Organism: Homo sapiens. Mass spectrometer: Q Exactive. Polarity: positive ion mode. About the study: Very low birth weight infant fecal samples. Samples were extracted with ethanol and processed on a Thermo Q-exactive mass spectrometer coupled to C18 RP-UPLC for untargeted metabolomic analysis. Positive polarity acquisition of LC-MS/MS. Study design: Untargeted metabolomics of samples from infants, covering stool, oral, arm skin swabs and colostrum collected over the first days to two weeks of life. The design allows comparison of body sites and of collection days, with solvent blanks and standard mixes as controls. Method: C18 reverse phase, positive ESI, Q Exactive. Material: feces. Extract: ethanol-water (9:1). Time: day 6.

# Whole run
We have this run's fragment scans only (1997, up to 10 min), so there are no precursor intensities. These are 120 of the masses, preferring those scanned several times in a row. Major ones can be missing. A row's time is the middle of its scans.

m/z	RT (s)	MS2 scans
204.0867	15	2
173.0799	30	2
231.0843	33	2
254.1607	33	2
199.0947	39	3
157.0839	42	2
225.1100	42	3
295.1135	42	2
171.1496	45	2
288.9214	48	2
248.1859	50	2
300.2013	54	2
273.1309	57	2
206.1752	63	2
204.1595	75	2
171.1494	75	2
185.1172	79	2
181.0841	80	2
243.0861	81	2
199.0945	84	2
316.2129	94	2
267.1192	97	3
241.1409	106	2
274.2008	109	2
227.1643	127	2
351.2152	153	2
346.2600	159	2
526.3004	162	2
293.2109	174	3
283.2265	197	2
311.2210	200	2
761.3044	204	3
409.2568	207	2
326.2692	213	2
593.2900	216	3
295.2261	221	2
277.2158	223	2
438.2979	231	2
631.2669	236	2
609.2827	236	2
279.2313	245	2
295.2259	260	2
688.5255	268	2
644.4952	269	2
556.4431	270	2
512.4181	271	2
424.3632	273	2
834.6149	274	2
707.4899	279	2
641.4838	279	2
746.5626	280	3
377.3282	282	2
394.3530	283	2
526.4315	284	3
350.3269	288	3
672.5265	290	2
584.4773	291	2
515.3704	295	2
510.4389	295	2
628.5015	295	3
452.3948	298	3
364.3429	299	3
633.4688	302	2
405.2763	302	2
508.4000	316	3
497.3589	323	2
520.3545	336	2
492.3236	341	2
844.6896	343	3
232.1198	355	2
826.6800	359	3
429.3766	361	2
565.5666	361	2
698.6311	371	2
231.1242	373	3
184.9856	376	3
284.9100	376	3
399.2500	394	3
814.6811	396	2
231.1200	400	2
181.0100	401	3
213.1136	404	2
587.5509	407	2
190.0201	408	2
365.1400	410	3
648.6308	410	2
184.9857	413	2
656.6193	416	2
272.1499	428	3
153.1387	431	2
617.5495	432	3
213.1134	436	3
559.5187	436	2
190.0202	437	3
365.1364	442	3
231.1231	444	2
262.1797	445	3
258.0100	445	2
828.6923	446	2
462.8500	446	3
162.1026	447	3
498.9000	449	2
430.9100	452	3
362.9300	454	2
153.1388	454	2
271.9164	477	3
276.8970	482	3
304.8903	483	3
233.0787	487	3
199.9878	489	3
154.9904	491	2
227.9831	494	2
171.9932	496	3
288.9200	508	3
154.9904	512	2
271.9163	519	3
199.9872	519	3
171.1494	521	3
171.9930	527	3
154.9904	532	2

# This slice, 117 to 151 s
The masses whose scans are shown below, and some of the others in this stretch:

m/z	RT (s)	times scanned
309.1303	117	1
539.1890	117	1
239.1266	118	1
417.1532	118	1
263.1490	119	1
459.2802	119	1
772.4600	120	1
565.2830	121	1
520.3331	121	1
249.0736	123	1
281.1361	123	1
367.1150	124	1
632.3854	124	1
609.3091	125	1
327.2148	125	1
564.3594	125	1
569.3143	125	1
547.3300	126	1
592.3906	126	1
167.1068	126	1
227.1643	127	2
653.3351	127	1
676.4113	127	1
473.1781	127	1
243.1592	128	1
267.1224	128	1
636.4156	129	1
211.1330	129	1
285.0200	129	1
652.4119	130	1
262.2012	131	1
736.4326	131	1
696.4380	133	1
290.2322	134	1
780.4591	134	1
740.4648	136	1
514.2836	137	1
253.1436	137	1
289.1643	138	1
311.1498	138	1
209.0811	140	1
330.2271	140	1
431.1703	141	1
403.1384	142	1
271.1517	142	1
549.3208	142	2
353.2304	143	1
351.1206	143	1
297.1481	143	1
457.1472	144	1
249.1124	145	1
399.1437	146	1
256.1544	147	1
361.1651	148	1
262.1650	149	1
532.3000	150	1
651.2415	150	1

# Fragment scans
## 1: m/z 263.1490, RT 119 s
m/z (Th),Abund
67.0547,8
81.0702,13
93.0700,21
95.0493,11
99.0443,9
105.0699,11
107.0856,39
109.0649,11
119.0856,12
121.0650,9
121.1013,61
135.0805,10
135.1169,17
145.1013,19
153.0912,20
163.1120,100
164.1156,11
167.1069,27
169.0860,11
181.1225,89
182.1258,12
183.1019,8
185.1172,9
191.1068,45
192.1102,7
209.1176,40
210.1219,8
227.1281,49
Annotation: Ion C12H23O6+, likely [M+H]+ of C12H22O6; structure open.
Assigned peaks:
67.0547: C5H7+
81.0702: C6H9+
93.0700: C7H9+
95.0493: C6H7O+
99.0443: C5H7O2+
105.0699: C8H9+
107.0856: C8H11+
109.0649: C7H9O+
119.0856: C9H11+
121.0650: C8H9O+
121.1013: C9H13+
135.0805: C9H11O+
135.1169: C10H15+
145.1013: C11H13+
153.0912: C9H13O2+
163.1120: C11H15O+
167.1069: C10H15O2+
169.0860: C9H13O3+
181.1225: C11H17O2+
183.1019: C10H15O3+
185.1172: C10H17O3+
191.1068: C12H15O2+
209.1176: C12H17O3+
227.1281: C12H19O4+

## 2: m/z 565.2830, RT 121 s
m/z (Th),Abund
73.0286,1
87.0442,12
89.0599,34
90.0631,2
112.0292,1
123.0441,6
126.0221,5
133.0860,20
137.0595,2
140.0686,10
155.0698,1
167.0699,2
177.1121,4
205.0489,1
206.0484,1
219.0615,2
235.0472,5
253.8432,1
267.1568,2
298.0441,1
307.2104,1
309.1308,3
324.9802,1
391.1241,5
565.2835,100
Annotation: Ion C24H46NaO13+, likely [M+Na]+ of C24H46O13; structure open. Another ion of the same compound would help confirm this.
Assigned peaks:
87.0442: C4H7O2+
89.0599: C4H9O2+
123.0441: C7H7O2+
133.0860: C6H13O3+
137.0595: C8H9O2+
167.0699: C9H11O3+
177.1121: C8H17O4+
267.1568: C13H24NaO4+
391.1241: C14H24NaO11+
565.2835: C24H46NaO13+ precursor

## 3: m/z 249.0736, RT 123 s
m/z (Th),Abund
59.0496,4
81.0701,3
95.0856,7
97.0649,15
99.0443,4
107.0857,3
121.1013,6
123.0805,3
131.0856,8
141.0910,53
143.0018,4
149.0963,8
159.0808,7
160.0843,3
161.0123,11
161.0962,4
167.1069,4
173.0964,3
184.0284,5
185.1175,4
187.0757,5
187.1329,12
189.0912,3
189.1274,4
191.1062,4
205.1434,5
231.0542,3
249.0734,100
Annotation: Ion C11H14NaO5+, likely [M+Na]+ of C11H14O5; structure open. This scan alone may not settle the call.
Assigned peaks:
59.0496: C3H7O+
81.0701: C6H9+
95.0856: C7H11+
97.0649: C6H9O+
99.0443: C5H7O2+
107.0857: C8H11+
121.1013: C9H13+
123.0805: C8H11O+
131.0856: C10H11+
141.0910: C8H13O2+
249.0734: C11H14NaO5+ precursor

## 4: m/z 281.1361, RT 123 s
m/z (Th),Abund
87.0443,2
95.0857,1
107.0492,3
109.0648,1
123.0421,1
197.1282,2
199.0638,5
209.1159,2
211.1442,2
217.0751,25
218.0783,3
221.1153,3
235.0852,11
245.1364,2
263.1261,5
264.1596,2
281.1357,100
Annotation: Tentative composition C13H22NaO5+. This scan alone may not settle the call.

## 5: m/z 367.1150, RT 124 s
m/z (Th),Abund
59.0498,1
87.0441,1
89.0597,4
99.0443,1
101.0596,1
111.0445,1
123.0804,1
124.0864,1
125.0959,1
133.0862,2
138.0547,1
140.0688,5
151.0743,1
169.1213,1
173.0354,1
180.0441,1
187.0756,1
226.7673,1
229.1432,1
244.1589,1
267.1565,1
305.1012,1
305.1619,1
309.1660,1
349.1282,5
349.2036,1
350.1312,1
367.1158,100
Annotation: The ion is C19H20NaO6+. Another ion of the same compound would help confirm this.

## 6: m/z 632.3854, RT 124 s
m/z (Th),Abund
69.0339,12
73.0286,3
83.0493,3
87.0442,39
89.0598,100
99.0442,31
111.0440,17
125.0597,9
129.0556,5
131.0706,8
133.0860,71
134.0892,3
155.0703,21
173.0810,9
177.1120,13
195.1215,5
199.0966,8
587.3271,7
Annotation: Tentative composition C28H58NO14+.
Assigned peaks:
69.0339: C4H5O+
87.0442: C4H7O2+
89.0598: C4H9O2+
99.0442: C5H7O2+
111.0440: C6H7O2+
125.0597: C7H9O2+
129.0556: C6H9O3+
131.0706: C6H11O3+
133.0860: C6H13O3+
155.0703: C8H11O3+
173.0810: C8H13O4+
177.1120: C8H17O4+
195.1215: C8H19O5+
199.0966: C10H15O4+
587.3271: C26H51O14+

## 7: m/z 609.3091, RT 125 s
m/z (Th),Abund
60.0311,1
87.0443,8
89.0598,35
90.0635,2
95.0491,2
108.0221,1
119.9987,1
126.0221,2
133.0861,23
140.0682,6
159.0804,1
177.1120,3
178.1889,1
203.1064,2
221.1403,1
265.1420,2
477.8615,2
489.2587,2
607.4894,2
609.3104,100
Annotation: Ion C26H50NaO14+, likely [M+Na]+ of C26H50O14; structure open. Another ion of the same compound would help confirm this.
Assigned peaks:
87.0443: C4H7O2+
89.0598: C4H9O2+
95.0491: C6H7O+
133.0861: C6H13O3+
159.0804: C11H11O+
177.1120: C8H17O4+
203.1064: C13H15O2+
221.1403: C10H21O5+
609.3104: C26H50NaO14+ precursor

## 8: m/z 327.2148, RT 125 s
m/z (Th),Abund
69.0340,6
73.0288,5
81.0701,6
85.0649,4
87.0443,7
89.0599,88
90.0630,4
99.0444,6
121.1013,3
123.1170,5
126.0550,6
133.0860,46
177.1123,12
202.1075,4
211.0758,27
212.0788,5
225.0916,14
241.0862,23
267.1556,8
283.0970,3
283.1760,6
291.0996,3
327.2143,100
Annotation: Ion C18H31O5+, likely [M+H]+ of C18H30O5; structure open. This scan alone may not settle the call.
Assigned peaks:
69.0340: C4H5O+
73.0288: C3H5O2+
81.0701: C6H9+
85.0649: C5H9O+
87.0443: C4H7O2+
99.0444: C5H7O2+
123.1170: C9H15+
327.2143: C18H31O5+ precursor

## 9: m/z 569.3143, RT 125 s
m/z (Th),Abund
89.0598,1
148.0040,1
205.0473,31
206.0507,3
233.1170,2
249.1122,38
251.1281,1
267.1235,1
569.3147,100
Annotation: Likely dodecaethylene glycol, OCCOCCOCCOCCOCCOCCOCCOCCOCCOCCOCCOCCO (C24H50O13, [M+Na]+). Class: Organooxygen compounds. Another ion of the same compound would help confirm this.
Assigned peaks:
233.1170: C14H17O3+
249.1122: C14H17O4+
569.3147: C24H50NaO13+ precursor

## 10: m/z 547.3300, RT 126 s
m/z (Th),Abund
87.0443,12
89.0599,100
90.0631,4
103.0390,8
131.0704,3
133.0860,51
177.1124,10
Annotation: Comes out with scan 9, and together they fit one molecule, C24H50O13, as [M+Na]+ there and [M+H]+ here. Likely dodecaethylene glycol, OCCOCCOCCOCCOCCOCCOCCOCCOCCOCCOCCOCCO (C24H50O13, [M+H]+).
Assigned peaks:
87.0443: C4H7O2+
89.0599: C4H9O2+ from *CCOCCO
103.0390: C4H7O3+
133.0860: C6H13O3+ from *CCOCCOCCO
177.1124: C8H17O4+ from *CCOCCOCCOCCO
Chance of each structure for C24H50O13 [M+H]+:
dodecaethylene glycol, OCCOCCOCCOCCOCCOCCOCCOCCOCCOCCOCCOCCO 0.84
none of these 0.16

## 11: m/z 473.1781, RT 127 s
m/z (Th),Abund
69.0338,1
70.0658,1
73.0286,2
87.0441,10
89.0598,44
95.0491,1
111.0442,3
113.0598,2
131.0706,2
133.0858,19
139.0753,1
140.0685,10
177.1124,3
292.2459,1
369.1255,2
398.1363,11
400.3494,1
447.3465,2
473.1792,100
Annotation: Ion C23H30NaO9+, likely [M+Na]+ of C23H30O9; structure open. Another ion of the same compound would help confirm this.
Assigned peaks:
73.0286: C3H5O2+
87.0441: C4H7O2+
89.0598: C4H9O2+
111.0442: C6H7O2+
113.0598: C6H9O2+
131.0706: C6H11O3+
133.0858: C6H13O3+
177.1124: C8H17O4+
473.1792: C23H30NaO9+ precursor

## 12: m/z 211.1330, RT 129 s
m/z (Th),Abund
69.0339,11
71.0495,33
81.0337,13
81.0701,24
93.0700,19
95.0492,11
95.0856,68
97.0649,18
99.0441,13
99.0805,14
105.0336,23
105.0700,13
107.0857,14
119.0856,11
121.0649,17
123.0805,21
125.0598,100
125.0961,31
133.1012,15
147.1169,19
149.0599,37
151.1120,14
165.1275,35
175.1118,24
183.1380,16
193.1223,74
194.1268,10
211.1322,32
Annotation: The ion is C12H19O3+.
Assigned peaks:
69.0339: C4H5O+
71.0495: C4H7O+
81.0337: C5H5O+
81.0701: C6H9+
93.0700: C7H9+
95.0492: C6H7O+
95.0856: C7H11+
97.0649: C6H9O+
99.0441: C5H7O2+
99.0805: C6H11O+
105.0336: C7H5O+
105.0700: C8H9+
107.0857: C8H11+
119.0856: C9H11+
121.0649: C8H9O+
123.0805: C8H11O+
125.0598: C7H9O2+
125.0961: C8H13O+
133.1012: C10H13+
147.1169: C11H15+
149.0599: C9H9O2+
151.1120: C10H15O+
165.1275: C11H17O+
175.1118: C12H15O+
183.1380: C11H19O2+
193.1223: C12H17O2+
211.1322: C12H19O3+ precursor
Chance of each structure for C12H18O3 [M+H]+:
Pestatheranone A, CCCC(=O)CCCC1=C(C)C(=O)OC1 0.15
none of these 0.85

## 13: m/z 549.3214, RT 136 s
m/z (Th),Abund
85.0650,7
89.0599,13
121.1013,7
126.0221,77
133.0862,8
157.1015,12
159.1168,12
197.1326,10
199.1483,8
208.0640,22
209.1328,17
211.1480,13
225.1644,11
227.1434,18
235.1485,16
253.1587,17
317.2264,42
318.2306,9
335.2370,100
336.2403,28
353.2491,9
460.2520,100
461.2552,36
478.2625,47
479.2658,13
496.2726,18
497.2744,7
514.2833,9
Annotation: Tentative composition C26H49N2O8S+. Another ion of the same compound would help confirm this.
Assigned peaks:
85.0650: C5H9O+
89.0599: C4H9O2+
121.1013: C9H13+
126.0221: C2H8NO3S+
133.0862: C6H13O3+
157.1015: C12H13+
159.1168: C12H15+
197.1326: C15H17+
199.1483: C15H19+
208.0640: C7H14NO4S+
211.1480: C16H19+
225.1644: C17H21+
227.1434: C16H19O+
317.2264: C16H33N2O2S+
460.2520: C26H38NO4S+
478.2625: C26H40NO5S+
496.2726: C26H42NO6S+
514.2833: C26H44NO7S+

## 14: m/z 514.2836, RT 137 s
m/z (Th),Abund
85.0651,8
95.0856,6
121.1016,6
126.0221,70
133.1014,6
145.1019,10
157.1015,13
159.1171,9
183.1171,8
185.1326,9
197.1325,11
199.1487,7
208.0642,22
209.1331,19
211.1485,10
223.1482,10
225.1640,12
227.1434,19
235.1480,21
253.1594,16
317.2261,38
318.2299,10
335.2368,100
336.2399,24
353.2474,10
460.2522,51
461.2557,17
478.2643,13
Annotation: Tentatively 7-oxo-taurodeoxycholate, CC(CCC(=O)NCCS(=O)(=O)O)C1CCC2C3C(=O)CC4CC(O)CCC4(C)C3CC(O)C12C (C26H43NO7S, [M+H]+).
Assigned peaks:
85.0651: C5H9O+
95.0856: C7H11+
121.1016: C9H13+
126.0221: C2H8NO3S+
133.1014: C10H13+
145.1019: C11H13+
157.1015: C12H13+
159.1171: C12H15+
183.1171: C14H15+
185.1326: C14H17+
197.1325: C15H17+
199.1487: C15H19+
208.0642: C7H14NO4S+
209.1331: C16H17+
211.1485: C16H19+
223.1482: C17H19+
225.1640: C17H21+
227.1434: C16H19O+
235.1480: C18H19+
253.1594: C18H21O+
317.2261: C24H29+
335.2368: C24H31O+
353.2474: C24H33O2+
460.2522: C26H38NO4S+
478.2643: C26H40NO5S+
Chance of each structure for C26H43NO7S [M+H]+:
7-oxo-taurodeoxycholate, CC(CCC(=O)NCCS(=O)(=O)O)C1CCC2C3C(=O)CC4CC(O)CCC4(C)C3CC(O)C12C 0.53
none of these 0.47

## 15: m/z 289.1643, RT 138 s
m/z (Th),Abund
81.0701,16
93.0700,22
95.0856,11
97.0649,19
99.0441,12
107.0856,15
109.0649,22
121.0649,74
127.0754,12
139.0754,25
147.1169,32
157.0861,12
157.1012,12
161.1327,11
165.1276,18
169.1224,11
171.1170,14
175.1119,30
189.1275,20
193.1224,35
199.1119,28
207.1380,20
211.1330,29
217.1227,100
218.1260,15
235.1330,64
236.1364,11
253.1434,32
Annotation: Ion C14H25O6+, likely [M+H]+ of C14H24O6; structure open.
Assigned peaks:
81.0701: C6H9+
93.0700: C7H9+
95.0856: C7H11+
97.0649: C6H9O+
99.0441: C5H7O2+
107.0856: C8H11+
109.0649: C7H9O+
121.0649: C8H9O+
127.0754: C7H11O2+
139.0754: C8H11O2+
147.1169: C11H15+
157.0861: C8H13O3+
157.1012: C12H13+
161.1327: C12H17+
165.1276: C11H17O+
169.1224: C10H17O2+
171.1170: C13H15+
175.1119: C12H15O+
189.1275: C13H17O+
193.1224: C12H17O2+
199.1119: C14H15O+
207.1380: C13H19O2+
211.1330: C12H19O3+
217.1227: C14H17O2+
235.1330: C14H19O3+
253.1434: C14H21O4+
Chance of each structure for C14H24O6 [M+H]+:
3,10-dihydroxy-4,9-dimethyldodec-6-enedioic acid, CC(CC=CCC(C)C(O)CC(=O)O)C(O)CC(=O)O 0.30
none of these 0.70

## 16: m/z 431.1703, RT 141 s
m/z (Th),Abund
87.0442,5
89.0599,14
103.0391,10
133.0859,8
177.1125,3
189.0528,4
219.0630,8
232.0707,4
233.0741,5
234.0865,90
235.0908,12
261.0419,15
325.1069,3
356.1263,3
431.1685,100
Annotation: Tentatively COc1cc(C(O)C(CO)Oc2c(OC)cc(CCCO)cc2OC)ccc1O (C21H28O8, [M+Na]+).
Assigned peaks:
87.0442: C4H7O2+
89.0599: C4H9O2+
103.0391: C4H7O3+
133.0859: C6H13O3+
189.0528: C9H10NaO3+
219.0630: C10H12NaO4+
234.0865: C11H15NaO4+•
431.1685: C21H28NaO8+ precursor
Chance of each structure for C21H28O8 [M+Na]+:
COc1cc(C(O)C(CO)Oc2c(OC)cc(CCCO)cc2OC)ccc1O 0.63
COc1cc(C(O)CCO)cc(Oc2c(OC)cc(CCCO)cc2OC)c1O 0.03
none of these 0.34

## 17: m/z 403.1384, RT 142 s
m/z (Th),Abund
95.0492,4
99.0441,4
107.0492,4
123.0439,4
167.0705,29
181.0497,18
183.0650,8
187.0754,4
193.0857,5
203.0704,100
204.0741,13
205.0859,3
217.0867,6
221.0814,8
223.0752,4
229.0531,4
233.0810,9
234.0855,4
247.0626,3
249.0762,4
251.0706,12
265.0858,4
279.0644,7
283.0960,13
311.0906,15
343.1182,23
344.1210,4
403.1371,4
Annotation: Ion C21H23O8+, likely [M+H]+ of C21H22O8; structure open.
Assigned peaks:
123.0439: C7H7O2+
167.0705: C9H11O3+
181.0497: C9H9O4+
183.0650: C9H11O4+
193.0857: C11H13O3+
203.0704: C12H11O3+
217.0867: C13H13O3+
221.0814: C12H13O4+
223.0752: C15H11O2+
233.0810: C13H13O4+
251.0706: C16H11O3+
265.0858: C17H13O3+
283.0960: C17H15O4+
311.0906: C18H15O5+
343.1182: C19H19O6+
403.1371: C21H23O8+ precursor

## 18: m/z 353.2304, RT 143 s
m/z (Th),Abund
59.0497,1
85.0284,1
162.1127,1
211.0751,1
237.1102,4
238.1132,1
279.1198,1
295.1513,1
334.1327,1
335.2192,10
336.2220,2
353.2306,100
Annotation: Ion C18H34NaO5+, likely [M+Na]+ of C18H34O5; structure open.
Assigned peaks:
59.0497: C3H7O+
85.0284: C4H5O2+
237.1102: C11H18NaO4+
295.1513: C14H24NaO5+
335.2192: C18H32NaO4+
353.2306: C18H34NaO5+ precursor

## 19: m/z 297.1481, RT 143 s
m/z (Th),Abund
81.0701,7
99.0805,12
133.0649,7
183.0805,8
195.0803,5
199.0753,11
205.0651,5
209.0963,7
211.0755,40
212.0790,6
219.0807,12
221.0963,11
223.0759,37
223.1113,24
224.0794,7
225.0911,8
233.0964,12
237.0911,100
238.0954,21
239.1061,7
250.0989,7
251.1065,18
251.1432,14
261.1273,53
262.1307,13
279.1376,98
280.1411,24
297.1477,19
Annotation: The ion is C19H21O3+.
Assigned peaks:
81.0701: C6H9+
99.0805: C6H11O+
133.0649: C9H9O+
183.0805: C13H11O+
195.0803: C14H11O+
199.0753: C13H11O2+
209.0963: C15H13O+
211.0755: C14H11O2+
219.0807: C16H11O+
221.0963: C16H13O+
223.0759: C15H11O2+
223.1113: C16H15O+
225.0911: C15H13O2+
233.0964: C17H13O+
237.0911: C16H13O2+
239.1061: C16H15O2+
251.1065: C17H15O2+
251.1432: C18H19O+
261.1273: C19H17O+
279.1376: C19H19O2+
297.1477: C19H21O3+ precursor

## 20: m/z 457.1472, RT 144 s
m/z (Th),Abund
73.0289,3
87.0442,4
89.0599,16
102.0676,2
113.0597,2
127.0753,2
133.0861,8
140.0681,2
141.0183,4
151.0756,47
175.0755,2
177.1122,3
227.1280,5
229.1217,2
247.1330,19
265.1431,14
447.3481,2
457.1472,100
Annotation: Ion C22H26NaO9+, likely [M+Na]+ of C22H26O9; structure open. Another ion of the same compound would help confirm this.
Assigned peaks:
73.0289: C3H5O2+
87.0442: C4H7O2+
89.0599: C4H9O2+
127.0753: C7H11O2+
133.0861: C6H13O3+
141.0183: C6H5O4+
151.0756: C9H11O2+
175.0755: C11H11O2+
177.1122: C8H17O4+
227.1280: C12H19O4+
247.1330: C15H19O3+
457.1472: C22H26NaO9+ precursor

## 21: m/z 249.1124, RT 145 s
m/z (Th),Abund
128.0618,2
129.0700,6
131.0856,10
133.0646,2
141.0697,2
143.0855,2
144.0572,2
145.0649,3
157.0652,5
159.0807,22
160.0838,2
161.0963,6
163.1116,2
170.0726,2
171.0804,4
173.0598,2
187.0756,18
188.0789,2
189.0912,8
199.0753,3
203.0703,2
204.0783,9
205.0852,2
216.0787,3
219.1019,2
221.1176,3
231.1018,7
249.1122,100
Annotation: The ion is C14H17O4+.
Assigned peaks:
129.0700: C10H9+
131.0856: C10H11+
133.0646: C9H9O+
141.0697: C11H9+
143.0855: C11H11+
145.0649: C10H9O+
157.0652: C11H9O+
159.0807: C11H11O+
161.0963: C11H13O+
163.1116: C11H15O+
171.0804: C12H11O+
173.0598: C11H9O2+
187.0756: C12H11O2+
189.0912: C12H13O2+
199.0753: C13H11O2+
203.0703: C12H11O3+
204.0783: C12H12O3+•
205.0852: C12H13O3+
216.0787: C13H12O3+•
219.1019: C13H15O3+
221.1176: C13H17O3+
231.1018: C14H15O3+
249.1122: C14H17O4+ precursor

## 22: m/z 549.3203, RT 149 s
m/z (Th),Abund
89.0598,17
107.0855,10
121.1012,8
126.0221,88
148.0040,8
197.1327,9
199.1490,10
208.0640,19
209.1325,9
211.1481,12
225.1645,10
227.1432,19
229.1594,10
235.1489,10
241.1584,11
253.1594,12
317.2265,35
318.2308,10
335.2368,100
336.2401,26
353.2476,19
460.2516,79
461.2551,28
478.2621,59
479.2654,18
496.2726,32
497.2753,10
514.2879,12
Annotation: Ion C26H49N2O8S+, likely [M+NH4]+ of C26H45NO8S; structure open. This scan alone may not settle the call.
Assigned peaks:
89.0598: C4H9O2+
107.0855: C8H11+
121.1012: C9H13+
126.0221: C2H8NO3S+
197.1327: C15H17+
199.1490: C15H19+
208.0640: C7H14NO4S+
211.1481: C16H19+
225.1645: C17H21+
227.1432: C16H19O+
229.1594: C16H21O+
241.1584: C17H21O+
317.2265: C16H33N2O2S+
460.2516: C26H38NO4S+
478.2621: C26H40NO5S+
496.2726: C26H42NO6S+

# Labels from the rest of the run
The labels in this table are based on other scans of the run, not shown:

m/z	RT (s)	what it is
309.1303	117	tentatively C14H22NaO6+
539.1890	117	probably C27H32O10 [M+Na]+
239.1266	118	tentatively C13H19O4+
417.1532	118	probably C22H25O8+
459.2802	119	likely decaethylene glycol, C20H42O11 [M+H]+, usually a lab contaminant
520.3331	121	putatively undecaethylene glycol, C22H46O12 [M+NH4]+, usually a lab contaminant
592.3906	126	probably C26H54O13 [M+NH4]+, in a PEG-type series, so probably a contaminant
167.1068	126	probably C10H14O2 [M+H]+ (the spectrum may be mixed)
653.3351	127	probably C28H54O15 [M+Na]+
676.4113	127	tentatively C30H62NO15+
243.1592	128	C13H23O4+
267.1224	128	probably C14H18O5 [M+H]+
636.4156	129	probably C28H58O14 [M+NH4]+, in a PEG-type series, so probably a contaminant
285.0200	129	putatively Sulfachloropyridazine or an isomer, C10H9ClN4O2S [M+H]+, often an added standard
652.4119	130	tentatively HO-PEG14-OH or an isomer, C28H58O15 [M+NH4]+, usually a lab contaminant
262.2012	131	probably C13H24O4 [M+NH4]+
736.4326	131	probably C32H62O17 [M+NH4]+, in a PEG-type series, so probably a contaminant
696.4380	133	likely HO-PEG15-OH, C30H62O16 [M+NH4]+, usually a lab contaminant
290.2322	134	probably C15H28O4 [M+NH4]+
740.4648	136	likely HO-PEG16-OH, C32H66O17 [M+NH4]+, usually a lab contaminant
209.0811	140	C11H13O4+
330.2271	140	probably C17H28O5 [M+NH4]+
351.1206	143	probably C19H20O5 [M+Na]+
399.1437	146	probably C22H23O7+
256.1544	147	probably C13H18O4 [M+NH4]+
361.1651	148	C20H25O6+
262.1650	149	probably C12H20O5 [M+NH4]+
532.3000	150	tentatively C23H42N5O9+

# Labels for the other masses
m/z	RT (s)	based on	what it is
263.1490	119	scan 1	probably C12H22O6 [M+H]+
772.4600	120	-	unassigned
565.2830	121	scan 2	probably C24H46O13 [M+Na]+
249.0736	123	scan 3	probably C11H14O5 [M+Na]+
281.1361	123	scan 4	tentatively C13H22NaO5+
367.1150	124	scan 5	probably C19H20NaO6+
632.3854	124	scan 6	tentatively C28H58NO14+
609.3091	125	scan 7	probably C26H50O14 [M+Na]+
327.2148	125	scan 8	probably C18H30O5 [M+H]+
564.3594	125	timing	probably [M+NH4]+ of the molecule that gives 547.3300 (likely dodecaethylene glycol), usually a lab contaminant
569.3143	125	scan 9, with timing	probably [M+Na]+ of the molecule that gives 547.3300 (likely dodecaethylene glycol), usually a lab contaminant
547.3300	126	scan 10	likely dodecaethylene glycol, C24H50O13 [M+H]+, usually a lab contaminant
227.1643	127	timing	probably [M+H-H2O]+ of the molecule that gives 262.2012 (C13H24O4)
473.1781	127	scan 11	probably C23H30O9 [M+Na]+
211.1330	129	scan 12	C12H19O3+
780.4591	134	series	probably an ethoxylated polymer, in a series 44.026 Da apart in neutral mass
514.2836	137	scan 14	tentatively 7-oxo-taurodeoxycholate, C26H43NO7S [M+H]+
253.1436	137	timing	probably [M+H-2H2O]+ of the molecule that gives 289.1643 (C14H24O6)
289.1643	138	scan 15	probably C14H24O6 [M+H]+
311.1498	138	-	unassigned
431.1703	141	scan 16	tentatively COc1cc(C(O)C(CO)Oc2c(OC)cc(CCCO)cc2OC)ccc1O, C21H28O8 [M+Na]+
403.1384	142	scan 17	probably C21H22O8 [M+H]+
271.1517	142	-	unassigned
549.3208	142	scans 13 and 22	probably C26H45NO8S [M+NH4]+
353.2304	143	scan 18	probably C18H34O5 [M+Na]+
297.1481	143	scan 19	C19H21O3+
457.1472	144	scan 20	probably C22H26O9 [M+Na]+
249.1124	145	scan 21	C14H17O4+
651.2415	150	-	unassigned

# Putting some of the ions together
- At 126 s, 3 masses probably come from one molecule, likely dodecaethylene glycol (C24H50O13), usually a lab contaminant: 547.3300 [M+H]+, 569.3143 [M+Na]+ and 564.3594 [M+NH4]+.
- At 131 s, 2 masses probably come from one molecule, C13H24O4: 262.2012 [M+NH4]+ and 227.1643 [M+H-H2O]+.
- At 138 s, 2 masses probably come from one molecule, C14H24O6: 289.1643 [M+H]+ and 253.1436 [M+H-2H2O]+.